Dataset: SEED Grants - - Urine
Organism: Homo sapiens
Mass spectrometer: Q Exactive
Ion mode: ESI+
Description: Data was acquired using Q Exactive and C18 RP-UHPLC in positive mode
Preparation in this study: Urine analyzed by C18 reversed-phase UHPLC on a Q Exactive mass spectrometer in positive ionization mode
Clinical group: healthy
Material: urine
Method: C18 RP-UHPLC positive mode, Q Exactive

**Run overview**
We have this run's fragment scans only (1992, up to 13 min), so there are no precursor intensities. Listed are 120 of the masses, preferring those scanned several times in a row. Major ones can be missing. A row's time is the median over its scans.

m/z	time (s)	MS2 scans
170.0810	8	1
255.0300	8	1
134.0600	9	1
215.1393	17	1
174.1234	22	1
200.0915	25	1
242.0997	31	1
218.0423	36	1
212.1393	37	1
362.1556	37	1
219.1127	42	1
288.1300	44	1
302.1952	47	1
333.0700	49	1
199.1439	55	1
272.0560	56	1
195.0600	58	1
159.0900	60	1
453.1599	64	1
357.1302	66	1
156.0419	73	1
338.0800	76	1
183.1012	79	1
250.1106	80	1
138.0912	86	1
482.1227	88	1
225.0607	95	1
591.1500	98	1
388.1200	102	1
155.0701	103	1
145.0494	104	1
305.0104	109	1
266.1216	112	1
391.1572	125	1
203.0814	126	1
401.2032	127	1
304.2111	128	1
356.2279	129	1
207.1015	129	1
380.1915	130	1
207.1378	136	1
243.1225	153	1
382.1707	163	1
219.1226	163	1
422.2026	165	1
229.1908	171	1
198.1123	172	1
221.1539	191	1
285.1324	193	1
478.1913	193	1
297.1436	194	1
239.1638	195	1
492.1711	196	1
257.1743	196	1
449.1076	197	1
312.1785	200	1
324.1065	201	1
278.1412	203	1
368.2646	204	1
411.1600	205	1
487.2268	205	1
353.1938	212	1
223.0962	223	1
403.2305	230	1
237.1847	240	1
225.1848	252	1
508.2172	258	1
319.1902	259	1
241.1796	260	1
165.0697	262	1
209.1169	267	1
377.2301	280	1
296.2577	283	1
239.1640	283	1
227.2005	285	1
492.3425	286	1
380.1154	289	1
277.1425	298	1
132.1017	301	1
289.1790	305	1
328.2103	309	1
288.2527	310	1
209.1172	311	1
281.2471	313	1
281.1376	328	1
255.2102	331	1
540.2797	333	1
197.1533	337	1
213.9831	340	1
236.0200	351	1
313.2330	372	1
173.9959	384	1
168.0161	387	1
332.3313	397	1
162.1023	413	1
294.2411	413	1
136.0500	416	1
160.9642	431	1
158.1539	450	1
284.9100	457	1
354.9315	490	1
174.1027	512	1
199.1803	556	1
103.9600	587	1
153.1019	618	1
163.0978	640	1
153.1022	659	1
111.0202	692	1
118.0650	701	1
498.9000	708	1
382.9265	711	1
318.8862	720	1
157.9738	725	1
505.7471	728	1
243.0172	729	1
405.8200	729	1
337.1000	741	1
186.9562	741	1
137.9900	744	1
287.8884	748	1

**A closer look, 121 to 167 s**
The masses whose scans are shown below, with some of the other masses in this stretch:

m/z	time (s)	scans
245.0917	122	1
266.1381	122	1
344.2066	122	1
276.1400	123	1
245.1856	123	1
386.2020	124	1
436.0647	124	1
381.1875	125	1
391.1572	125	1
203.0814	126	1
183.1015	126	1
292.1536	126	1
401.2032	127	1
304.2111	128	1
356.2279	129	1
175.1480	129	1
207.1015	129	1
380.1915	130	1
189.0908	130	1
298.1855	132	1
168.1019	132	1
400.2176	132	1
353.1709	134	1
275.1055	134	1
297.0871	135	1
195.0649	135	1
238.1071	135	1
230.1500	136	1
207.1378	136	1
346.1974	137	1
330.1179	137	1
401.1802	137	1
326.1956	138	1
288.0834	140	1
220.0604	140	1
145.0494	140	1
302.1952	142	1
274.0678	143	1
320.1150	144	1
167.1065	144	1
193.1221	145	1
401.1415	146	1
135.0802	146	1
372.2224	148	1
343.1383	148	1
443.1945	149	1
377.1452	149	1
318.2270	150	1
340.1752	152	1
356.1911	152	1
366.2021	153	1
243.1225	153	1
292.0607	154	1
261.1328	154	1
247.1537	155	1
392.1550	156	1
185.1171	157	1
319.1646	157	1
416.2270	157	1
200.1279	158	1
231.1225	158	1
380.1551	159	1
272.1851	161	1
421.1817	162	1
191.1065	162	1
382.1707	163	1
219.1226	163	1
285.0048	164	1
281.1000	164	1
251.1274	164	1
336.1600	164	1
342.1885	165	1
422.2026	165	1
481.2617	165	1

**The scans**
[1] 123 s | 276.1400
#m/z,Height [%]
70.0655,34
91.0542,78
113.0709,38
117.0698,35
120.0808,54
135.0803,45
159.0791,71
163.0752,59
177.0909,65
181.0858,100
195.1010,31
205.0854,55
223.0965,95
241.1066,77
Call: By mass alone: 135.0803 C9H11O+, 120.0808 C8H10N+, 117.0698 C9H9+, 91.0542 C7H7+, 70.0655 C4H8N+. No confident formula. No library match.

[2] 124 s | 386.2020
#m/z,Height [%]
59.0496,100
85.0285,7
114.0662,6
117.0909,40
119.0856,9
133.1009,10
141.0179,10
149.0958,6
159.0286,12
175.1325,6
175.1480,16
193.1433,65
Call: Ion C15H32NO10+, likely [M+NH4]+ of C15H28O10; structure open. Confidence 0.97. Likely class: Organooxygen compounds.
Assigned peaks:
  59.0496: C3H7O+
  85.0285: C4H5O2+
  117.0909: C6H13O2+
  119.0856: C9H11+
  133.1009: C10H13+
  141.0179: C6H5O4+
  149.0958: C10H13O+
  159.0286: C6H7O5+
  175.1325: C9H19O3+
  175.1480: C13H19+
  193.1433: C9H21O4+

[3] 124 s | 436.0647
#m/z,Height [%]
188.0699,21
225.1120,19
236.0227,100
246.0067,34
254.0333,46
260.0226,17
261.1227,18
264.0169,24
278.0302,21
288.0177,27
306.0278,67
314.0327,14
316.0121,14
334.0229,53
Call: Tentative formulas, best first: C14H18N3O11S+ 0.26. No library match.

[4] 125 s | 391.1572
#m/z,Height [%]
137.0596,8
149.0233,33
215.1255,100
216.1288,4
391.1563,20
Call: Elutes with scan 2, and the two masses fit one molecule, C15H28O10, as [M+NH4]+ there and [M+Na]+ here. So this ion is probably C15H28NaO10+.
Assigned peaks:
  137.0596: C8H9O2+
  149.0233: C8H5O3+
  215.1255: C9H20NaO4+
  391.1563: C15H28NaO10+ precursor

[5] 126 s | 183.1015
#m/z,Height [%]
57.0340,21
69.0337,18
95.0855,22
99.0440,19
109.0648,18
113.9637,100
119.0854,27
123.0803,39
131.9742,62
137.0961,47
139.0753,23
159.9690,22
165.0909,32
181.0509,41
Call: Ion C10H15O3+, likely [M+H]+ of C10H14O3; structure open. Confidence 0.80.
Assigned peaks:
  57.0340: C3H5O+
  69.0337: C4H5O+
  95.0855: C7H11+
  99.0440: C5H7O2+
  109.0648: C7H9O+
  119.0854: C9H11+
  123.0803: C8H11O+
  137.0961: C9H13O+
  139.0753: C8H11O2+
  165.0909: C10H13O2+

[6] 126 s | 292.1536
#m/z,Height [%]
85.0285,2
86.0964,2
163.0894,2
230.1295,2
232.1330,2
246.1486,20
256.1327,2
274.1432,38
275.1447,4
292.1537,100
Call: Ion C16H22NO4+, likely [M+H]+ of C16H21NO4; structure open. Confidence 0.83.
Possible structures for C16H21NO4 [M+H]+ (probability):
  O=C1CC2CC3C(=O)C4(O)N5CCCC13C4(C2)C(O)CC5 (0.21)
  O=C1C=C2C(O)(CCCN3CCC4=CCC(O)CC423)CO1 (0.04)
  something else (0.75)
Assigned peaks:
  85.0285: C4H5O2+
  86.0964: C5H12N+
  232.1330: C14H18NO2+
  246.1486: C15H20NO2+
  256.1327: C16H18NO2+
  274.1432: C16H20NO3+
  292.1537: C16H22NO4+ precursor

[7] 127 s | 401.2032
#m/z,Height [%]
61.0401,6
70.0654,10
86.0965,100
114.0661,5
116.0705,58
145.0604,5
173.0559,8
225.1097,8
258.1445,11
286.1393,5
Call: Ion C17H29N4O7+, likely [M+H]+ of C17H28N4O7; structure open. Confidence 0.98.
Assigned peaks:
  70.0654: C4H8N+
  86.0965: C5H12N+
  114.0661: C4H8N3O+
  116.0705: C5H10NO2+
  145.0604: C5H9N2O3+
  173.0559: C6H9N2O4+
  258.1445: C11H20N3O4+
  286.1393: C12H20N3O5+

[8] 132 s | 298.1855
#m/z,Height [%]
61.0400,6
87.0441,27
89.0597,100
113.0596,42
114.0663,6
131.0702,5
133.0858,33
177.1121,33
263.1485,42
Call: Ion C12H28NO7+, likely [M+NH4]+ of C12H24O7; structure open. Confidence 0.99. Likely class: Organooxygen compounds.
Possible structures for C12H24O7 [M+NH4]+ (probability):
  O=CCOCCOCCOCCOCCOCCO (0.15)
  1,4,7,10,13,16-hexaoxacyclooctadecan-2-ol, OC1COCCOCCOCCOCCOCCO1 (0.08)
  1,4,7,10,13-pentaoxacycloheptadecane-15,16-diol, OC1COCCOCCOCCOCCOCC1O (0.07)
  O=C(CCCO)OCCOCCOCCOCCO (in silico) (0.06)
  something else (0.64)
Assigned peaks:
  87.0441: C4H7O2+
  89.0597: C4H9O2+
  113.0596: C6H9O2+
  131.0702: C6H11O3+
  133.0858: C6H13O3+
  177.1121: C8H17O4+
  263.1485: C12H23O6+

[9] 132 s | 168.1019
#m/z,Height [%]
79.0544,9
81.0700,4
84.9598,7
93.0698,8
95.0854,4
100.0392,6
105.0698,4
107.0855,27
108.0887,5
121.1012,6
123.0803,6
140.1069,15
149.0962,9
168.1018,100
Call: Ion formula C9H14NO2+; adduct and structure open. Confidence 0.90.
Possible structures for C9H13NO2 [M+H]+ (probability):
  Ethinamate, C#CC1(OC(N)=O)CCCCC1 (0.34)
  Azaspirodecanedione, O=C1CC2(CCCC2)CC(=O)N1 (0.11)
  something else (0.55)
Assigned peaks:
  79.0544: C6H7+
  81.0700: C6H9+
  93.0698: C7H9+
  95.0854: C7H11+
  100.0392: C4H6NO2+
  105.0698: C8H9+
  107.0855: C8H11+
  123.0803: C8H11O+
  140.1069: C8H14NO+
  168.1018: C9H14NO2+ precursor

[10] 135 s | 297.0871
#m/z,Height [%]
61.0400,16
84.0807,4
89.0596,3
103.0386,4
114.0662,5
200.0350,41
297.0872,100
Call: Ion C11H18N2NaO4S+, likely [M+Na]+ of C11H18N2O4S; structure open. Confidence 0.91. Likely class: Carboxylic acids and derivatives. Another ion of the same compound would help confirm this.
Assigned peaks:
  84.0807: C5H10N+
  89.0596: C4H9O2+
  103.0386: C4H7O3+
  200.0350: C6H11NNaO3S+
  297.0872: C11H18N2NaO4S+ precursor

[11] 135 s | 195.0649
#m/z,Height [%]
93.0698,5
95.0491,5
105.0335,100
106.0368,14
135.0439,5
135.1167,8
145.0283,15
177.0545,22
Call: Ion C10H11O4+, likely [M+H]+ of C10H10O4; structure open. Confidence 0.99.
Assigned peaks:
  93.0698: C7H9+
  95.0491: C6H7O+
  105.0335: C7H5O+
  135.0439: C8H7O2+
  145.0283: C9H5O2+
  177.0545: C10H9O3+

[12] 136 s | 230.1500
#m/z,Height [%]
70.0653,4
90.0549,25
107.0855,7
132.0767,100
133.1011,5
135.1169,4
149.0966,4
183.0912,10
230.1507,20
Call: Ion C10H20N3O3+, likely [M+H]+ of C10H19N3O3; structure open. Confidence 0.97.
Assigned peaks:
  70.0653: C4H8N+
  90.0549: C3H8NO2+
  107.0855: C8H11+
  132.0767: C4H10N3O2+
  230.1507: C10H20N3O3+ precursor

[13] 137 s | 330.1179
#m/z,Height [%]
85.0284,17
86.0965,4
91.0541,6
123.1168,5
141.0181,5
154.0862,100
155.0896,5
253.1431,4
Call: Ion C14H20NO8+, likely [M+H]+ of C14H19NO8; structure open. Confidence 0.91.
Assigned peaks:
  85.0284: C4H5O2+
  86.0965: C5H12N+
  91.0541: C7H7+
  123.1168: C9H15+
  141.0181: C6H5O4+
  154.0862: C8H12NO2+

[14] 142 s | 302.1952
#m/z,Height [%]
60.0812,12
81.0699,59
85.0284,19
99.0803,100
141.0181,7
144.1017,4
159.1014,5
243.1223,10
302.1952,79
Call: Ion C15H28NO5+, likely [M+H]+ of C15H27NO5; structure open. Confidence 0.93.
Possible structures for C15H27NO5 [M+H]+ (probability):
  CC1CCCC(CC(=O)OC(CC(=O)[O-])C[N+](C)(C)C)O1 (in silico) (0.12)
  CCC1CCC(CC(=O)OC(CC(=O)[O-])C[N+](C)(C)C)O1 (in silico) (0.03)
  something else (0.85)
Assigned peaks:
  60.0812: C3H10N+
  81.0699: C6H9+
  85.0284: C4H5O2+
  99.0803: C6H11O+
  141.0181: C6H5O4+
  144.1017: C7H14NO2+
  159.1014: C8H15O3+
  243.1223: C12H19O5+
  302.1952: C15H28NO5+ precursor

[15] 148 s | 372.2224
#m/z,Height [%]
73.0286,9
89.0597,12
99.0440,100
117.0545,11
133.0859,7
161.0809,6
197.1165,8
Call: Ion C15H34NO9+, likely [M+NH4]+ of C15H30O9; structure open. Confidence 0.97. Likely class: Carboxylic acids and derivatives.
Assigned peaks:
  73.0286: C3H5O2+
  89.0597: C4H9O2+
  99.0440: C5H7O2+
  117.0545: C5H9O3+
  133.0859: C6H13O3+
  161.0809: C7H13O4+
  197.1165: C11H17O3+

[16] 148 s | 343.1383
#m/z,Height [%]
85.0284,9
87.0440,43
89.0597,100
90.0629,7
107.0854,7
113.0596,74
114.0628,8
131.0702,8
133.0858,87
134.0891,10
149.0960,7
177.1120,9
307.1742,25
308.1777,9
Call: Ion formula C16H23O8+; adduct and structure open. Confidence 0.98.
Assigned peaks:
  85.0284: C4H5O2+
  87.0440: C4H7O2+
  89.0597: C4H9O2+
  107.0854: C8H11+
  113.0596: C6H9O2+
  131.0702: C6H11O3+
  133.0858: C6H13O3+
  149.0960: C10H13O+
  177.1120: C8H17O4+

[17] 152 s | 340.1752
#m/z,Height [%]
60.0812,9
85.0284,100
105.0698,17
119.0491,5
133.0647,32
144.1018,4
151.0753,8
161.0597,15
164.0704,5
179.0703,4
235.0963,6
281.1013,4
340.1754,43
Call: Ion formula C17H26NO6+; adduct and structure open. Confidence 1.00. Likely class: Fatty Acyls.
Assigned peaks:
  60.0812: C3H10N+
  85.0284: C4H5O2+
  105.0698: C8H9+
  119.0491: C8H7O+
  133.0647: C9H9O+
  144.1018: C7H14NO2+
  151.0753: C9H11O2+
  161.0597: C10H9O2+
  164.0704: C9H10NO2+
  179.0703: C10H11O3+
  235.0963: C13H15O4+
  281.1013: C14H17O6+
  340.1754: C17H26NO6+ precursor

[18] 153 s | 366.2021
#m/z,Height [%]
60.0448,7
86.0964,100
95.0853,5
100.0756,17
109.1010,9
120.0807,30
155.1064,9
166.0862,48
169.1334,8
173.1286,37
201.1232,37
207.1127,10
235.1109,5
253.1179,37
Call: Ion C18H28N3O5+, likely [M+H]+ of C18H27N3O5; structure open. Confidence 0.95. Likely class: Polypeptides.
Possible structures for C18H27N3O5 [M+H]+ (probability):
  Ile-Ser-Phe, CCC(C)C(N)C(=O)NC(CO)C(=O)NC(Cc1ccccc1)C(=O)O (0.50)
  Leu-Ser-Phe, CC(C)CC(N)C(=O)NC(CO)C(=O)NC(Cc1ccccc1)C(=O)O (0.12)
  something else (0.38)
Assigned peaks:
  60.0448: C2H6NO+
  86.0964: C5H12N+
  95.0853: C7H11+
  100.0756: C5H10NO+
  109.1010: C8H13+
  120.0807: C8H10N+
  155.1064: C9H15O2+
  166.0862: C9H12NO2+
  169.1334: C9H17N2O+
  173.1286: C8H17N2O2+
  201.1232: C9H17N2O3+
  207.1127: C11H15N2O2+
  235.1109: C17H15O+
  253.1179: C12H17N2O4+

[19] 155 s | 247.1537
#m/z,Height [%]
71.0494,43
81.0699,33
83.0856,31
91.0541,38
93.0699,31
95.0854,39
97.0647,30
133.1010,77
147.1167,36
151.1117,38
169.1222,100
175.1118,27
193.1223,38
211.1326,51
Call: Level 4: C12H22O5 | [M+H]+.
Assigned peaks:
  71.0494: C4H7O+
  81.0699: C6H9+
  83.0856: C6H11+
  91.0541: C7H7+
  93.0699: C7H9+
  95.0854: C7H11+
  97.0647: C6H9O+
  133.1010: C10H13+
  147.1167: C11H15+
  151.1117: C10H15O+
  169.1222: C10H17O2+
  175.1118: C12H15O+
  193.1223: C12H17O2+
  211.1326: C12H19O3+

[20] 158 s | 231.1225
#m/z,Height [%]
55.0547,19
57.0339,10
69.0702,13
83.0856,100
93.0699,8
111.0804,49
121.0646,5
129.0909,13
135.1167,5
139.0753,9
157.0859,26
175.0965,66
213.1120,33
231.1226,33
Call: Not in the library, but it fragments like Suberyl glycine (O=C(O)CCCCCCC(=O)NCC(=O)O) offset by -0.9952 = +CH -N. Likely C11H18O5, observed as [M+H]+. The scaffold is a hypothesis.
Assigned peaks:
  55.0547: C4H7+
  69.0702: C5H9+
  83.0856: C6H11+
  93.0699: C7H9+
  111.0804: C7H11O+
  121.0646: C8H9O+
  129.0909: C7H13O2+
  139.0753: C8H11O2+
  157.0859: C8H13O3+
  175.0965: C8H15O4+
  213.1120: C11H17O4+
  231.1226: C11H19O5+ precursor

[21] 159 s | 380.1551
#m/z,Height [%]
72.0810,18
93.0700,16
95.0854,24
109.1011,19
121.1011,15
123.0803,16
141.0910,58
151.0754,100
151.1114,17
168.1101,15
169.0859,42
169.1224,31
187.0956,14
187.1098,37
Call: Tentative composition C15H26NO10+. Confidence 0.82.
Assigned peaks:
  93.0700: C7H9+
  95.0854: C7H11+
  109.1011: C8H13+
  121.1011: C9H13+
  123.0803: C8H11O+
  141.0910: C8H13O2+
  151.0754: C9H11O2+
  151.1114: C10H15O+
  169.0859: C9H13O3+
  169.1224: C10H17O2+
  187.0956: C9H15O4+

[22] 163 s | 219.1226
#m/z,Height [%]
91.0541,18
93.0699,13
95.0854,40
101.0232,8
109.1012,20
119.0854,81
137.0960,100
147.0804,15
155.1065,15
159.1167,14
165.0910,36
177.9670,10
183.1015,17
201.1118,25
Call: [M+H]+ of C10H18O5; a weak lead is 4-hydroxydecanedioic acid, O=C(O)CCCCCC(O)CCC(=O)O or something close to it. Confidence 0.67. Likely class: Hydroxy acids and derivatives.
Assigned peaks:
  91.0541: C7H7+
  93.0699: C7H9+
  95.0854: C7H11+
  101.0232: C4H5O3+
  109.1012: C8H13+
  119.0854: C9H11+
  137.0960: C9H13O+
  147.0804: C10H11O+
  155.1065: C9H15O2+
  165.0910: C10H13O2+
  183.1015: C10H15O3+
  201.1118: C10H17O4+

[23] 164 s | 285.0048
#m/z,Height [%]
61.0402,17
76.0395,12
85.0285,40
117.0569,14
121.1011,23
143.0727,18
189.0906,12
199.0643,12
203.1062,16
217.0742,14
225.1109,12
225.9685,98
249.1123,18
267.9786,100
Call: Mass differences fit NH3 to 267.9786. By mass alone: 85.0285 C4H5O2+, 76.0395 C2H6NO2+. No confident formula. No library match.

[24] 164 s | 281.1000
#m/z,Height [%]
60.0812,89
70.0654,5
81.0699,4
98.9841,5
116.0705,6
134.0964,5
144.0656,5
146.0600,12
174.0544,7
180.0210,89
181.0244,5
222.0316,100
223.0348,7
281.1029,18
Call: By mass alone: 134.0964 C9H12N+, 116.0705 C5H10NO2+, 60.0812 C3H10N+. No confident formula. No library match.

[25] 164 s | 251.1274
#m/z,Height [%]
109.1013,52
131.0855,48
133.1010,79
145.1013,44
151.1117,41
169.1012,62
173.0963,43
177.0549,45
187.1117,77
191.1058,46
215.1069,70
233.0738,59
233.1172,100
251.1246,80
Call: Mass differences fit H2O to 233.1172, 2 H2O to 215.1069, C2H4O2 to 191.1058, CH2O2 + H2O to 187.1117. By mass alone: 151.1117 C10H15O+, 145.1013 C11H13+, 133.1010 C10H13+, 131.0855 C10H11+, 109.1013 C8H13+. No confident formula. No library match.

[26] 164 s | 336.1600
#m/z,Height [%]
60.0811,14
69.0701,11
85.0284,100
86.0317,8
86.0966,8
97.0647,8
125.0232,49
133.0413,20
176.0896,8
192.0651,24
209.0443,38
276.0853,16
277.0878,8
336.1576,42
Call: By mass alone: 125.0232 C6H5O3+, 97.0647 C6H9O+, 86.0966 C5H12N+, 85.0284 C4H5O2+, 69.0701 C5H9+, 60.0811 C3H10N+. No confident formula. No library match.

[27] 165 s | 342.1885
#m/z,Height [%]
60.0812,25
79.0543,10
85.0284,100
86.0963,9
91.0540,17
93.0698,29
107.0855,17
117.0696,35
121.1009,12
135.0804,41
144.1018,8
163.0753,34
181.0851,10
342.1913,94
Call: Ion C17H28NO6+, likely [M+H]+ of C17H27NO6; structure open. Confidence 0.94. Likely class: Fatty Acyls.
Assigned peaks:
  60.0812: C3H10N+
  79.0543: C6H7+
  85.0284: C4H5O2+
  86.0963: C5H12N+
  91.0540: C7H7+
  93.0698: C7H9+
  107.0855: C8H11+
  117.0696: C9H9+
  121.1009: C9H13+
  135.0804: C9H11O+
  144.1018: C7H14NO2+
  163.0753: C10H11O2+
  181.0851: C10H13O3+
  342.1913: C17H28NO6+ precursor

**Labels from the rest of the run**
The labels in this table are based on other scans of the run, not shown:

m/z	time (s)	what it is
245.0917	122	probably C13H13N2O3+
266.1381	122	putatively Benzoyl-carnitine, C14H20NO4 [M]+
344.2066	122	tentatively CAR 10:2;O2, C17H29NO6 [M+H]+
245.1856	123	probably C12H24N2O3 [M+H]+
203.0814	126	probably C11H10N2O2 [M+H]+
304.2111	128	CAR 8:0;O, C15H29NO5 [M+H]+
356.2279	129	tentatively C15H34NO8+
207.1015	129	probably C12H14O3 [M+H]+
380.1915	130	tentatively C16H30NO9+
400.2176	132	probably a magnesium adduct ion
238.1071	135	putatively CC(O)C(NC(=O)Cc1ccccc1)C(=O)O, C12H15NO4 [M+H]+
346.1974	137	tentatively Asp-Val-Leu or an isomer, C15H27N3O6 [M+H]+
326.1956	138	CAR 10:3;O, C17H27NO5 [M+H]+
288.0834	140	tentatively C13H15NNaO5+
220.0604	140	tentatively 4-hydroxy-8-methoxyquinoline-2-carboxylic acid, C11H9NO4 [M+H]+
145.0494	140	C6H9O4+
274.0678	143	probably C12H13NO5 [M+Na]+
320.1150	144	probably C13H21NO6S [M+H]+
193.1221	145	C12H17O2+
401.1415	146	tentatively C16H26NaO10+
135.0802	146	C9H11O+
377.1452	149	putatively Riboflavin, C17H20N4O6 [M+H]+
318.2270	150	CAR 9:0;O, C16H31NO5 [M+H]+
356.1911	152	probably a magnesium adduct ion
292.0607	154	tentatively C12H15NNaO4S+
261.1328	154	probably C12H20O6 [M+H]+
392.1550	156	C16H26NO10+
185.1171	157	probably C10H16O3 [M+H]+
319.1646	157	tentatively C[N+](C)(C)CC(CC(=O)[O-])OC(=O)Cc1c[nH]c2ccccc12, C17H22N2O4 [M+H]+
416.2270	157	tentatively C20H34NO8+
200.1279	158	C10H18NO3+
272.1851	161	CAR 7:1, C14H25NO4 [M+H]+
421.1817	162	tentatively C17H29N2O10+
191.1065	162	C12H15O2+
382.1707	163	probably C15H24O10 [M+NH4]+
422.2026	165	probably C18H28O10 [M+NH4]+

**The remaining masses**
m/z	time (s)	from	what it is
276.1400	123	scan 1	not assigned
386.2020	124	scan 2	probably C15H28O10 [M+NH4]+
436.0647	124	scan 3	not assigned
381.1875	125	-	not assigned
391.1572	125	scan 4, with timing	probably [M+Na]+ of the molecule that gives 386.2020 (C15H28O10)
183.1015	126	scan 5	probably C10H14O3 [M+H]+
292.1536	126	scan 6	probably C16H21NO4 [M+H]+
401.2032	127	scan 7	probably C17H28N4O7 [M+H]+
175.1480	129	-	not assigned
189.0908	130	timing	probably [M+H-H2O]+ of the molecule that gives 207.1015 (C12H14O3)
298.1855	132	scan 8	probably C12H24O7 [M+NH4]+
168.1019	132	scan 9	C9H14NO2+
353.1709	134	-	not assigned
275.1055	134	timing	probably [M+H]+ of the molecule that gives 297.0871 (C11H18N2O4S)
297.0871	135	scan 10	probably C11H18N2O4S [M+Na]+
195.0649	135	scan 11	probably C10H10O4 [M+H]+
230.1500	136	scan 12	probably C10H19N3O3 [M+H]+
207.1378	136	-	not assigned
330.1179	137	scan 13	probably C14H19NO8 [M+H]+
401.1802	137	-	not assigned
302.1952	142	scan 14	probably C15H27NO5 [M+H]+
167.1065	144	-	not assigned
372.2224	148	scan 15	probably C15H30O9 [M+NH4]+
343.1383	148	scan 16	C16H23O8+
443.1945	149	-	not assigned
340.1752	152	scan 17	C17H26NO6+
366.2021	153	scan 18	probably C18H27N3O5 [M+H]+
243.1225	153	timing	probably [M+H-H2O]+ of the molecule that gives 261.1328 (C12H20O6)
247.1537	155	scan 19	probably C12H22O5 [M+H]+
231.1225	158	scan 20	probably C11H18O5 [M+H]+
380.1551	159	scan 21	tentatively C15H26NO10+
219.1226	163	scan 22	tentatively 4-hydroxydecanedioic acid or an isomer, C10H18O5 [M+H]+
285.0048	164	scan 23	not assigned
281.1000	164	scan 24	not assigned
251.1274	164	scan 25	not assigned
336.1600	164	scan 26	not assigned
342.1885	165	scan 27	probably C17H27NO6 [M+H]+
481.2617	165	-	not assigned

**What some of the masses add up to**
- At 124 s, 2 masses probably come from one molecule, C15H28O10: 386.2020 [M+NH4]+ and 391.1572 [M+Na]+.
- At 129 s, 2 masses probably come from one molecule, C12H14O3: 207.1015 [M+H]+ and 189.0908 [M+H-H2O]+.
- At 135 s, 2 masses probably come from one molecule, C11H18N2O4S: 297.0871 [M+Na]+ and 275.1055 [M+H]+.
- At 154 s, 2 masses probably come from one molecule, C12H20O6: 261.1328 [M+H]+ and 243.1225 [M+H-H2O]+.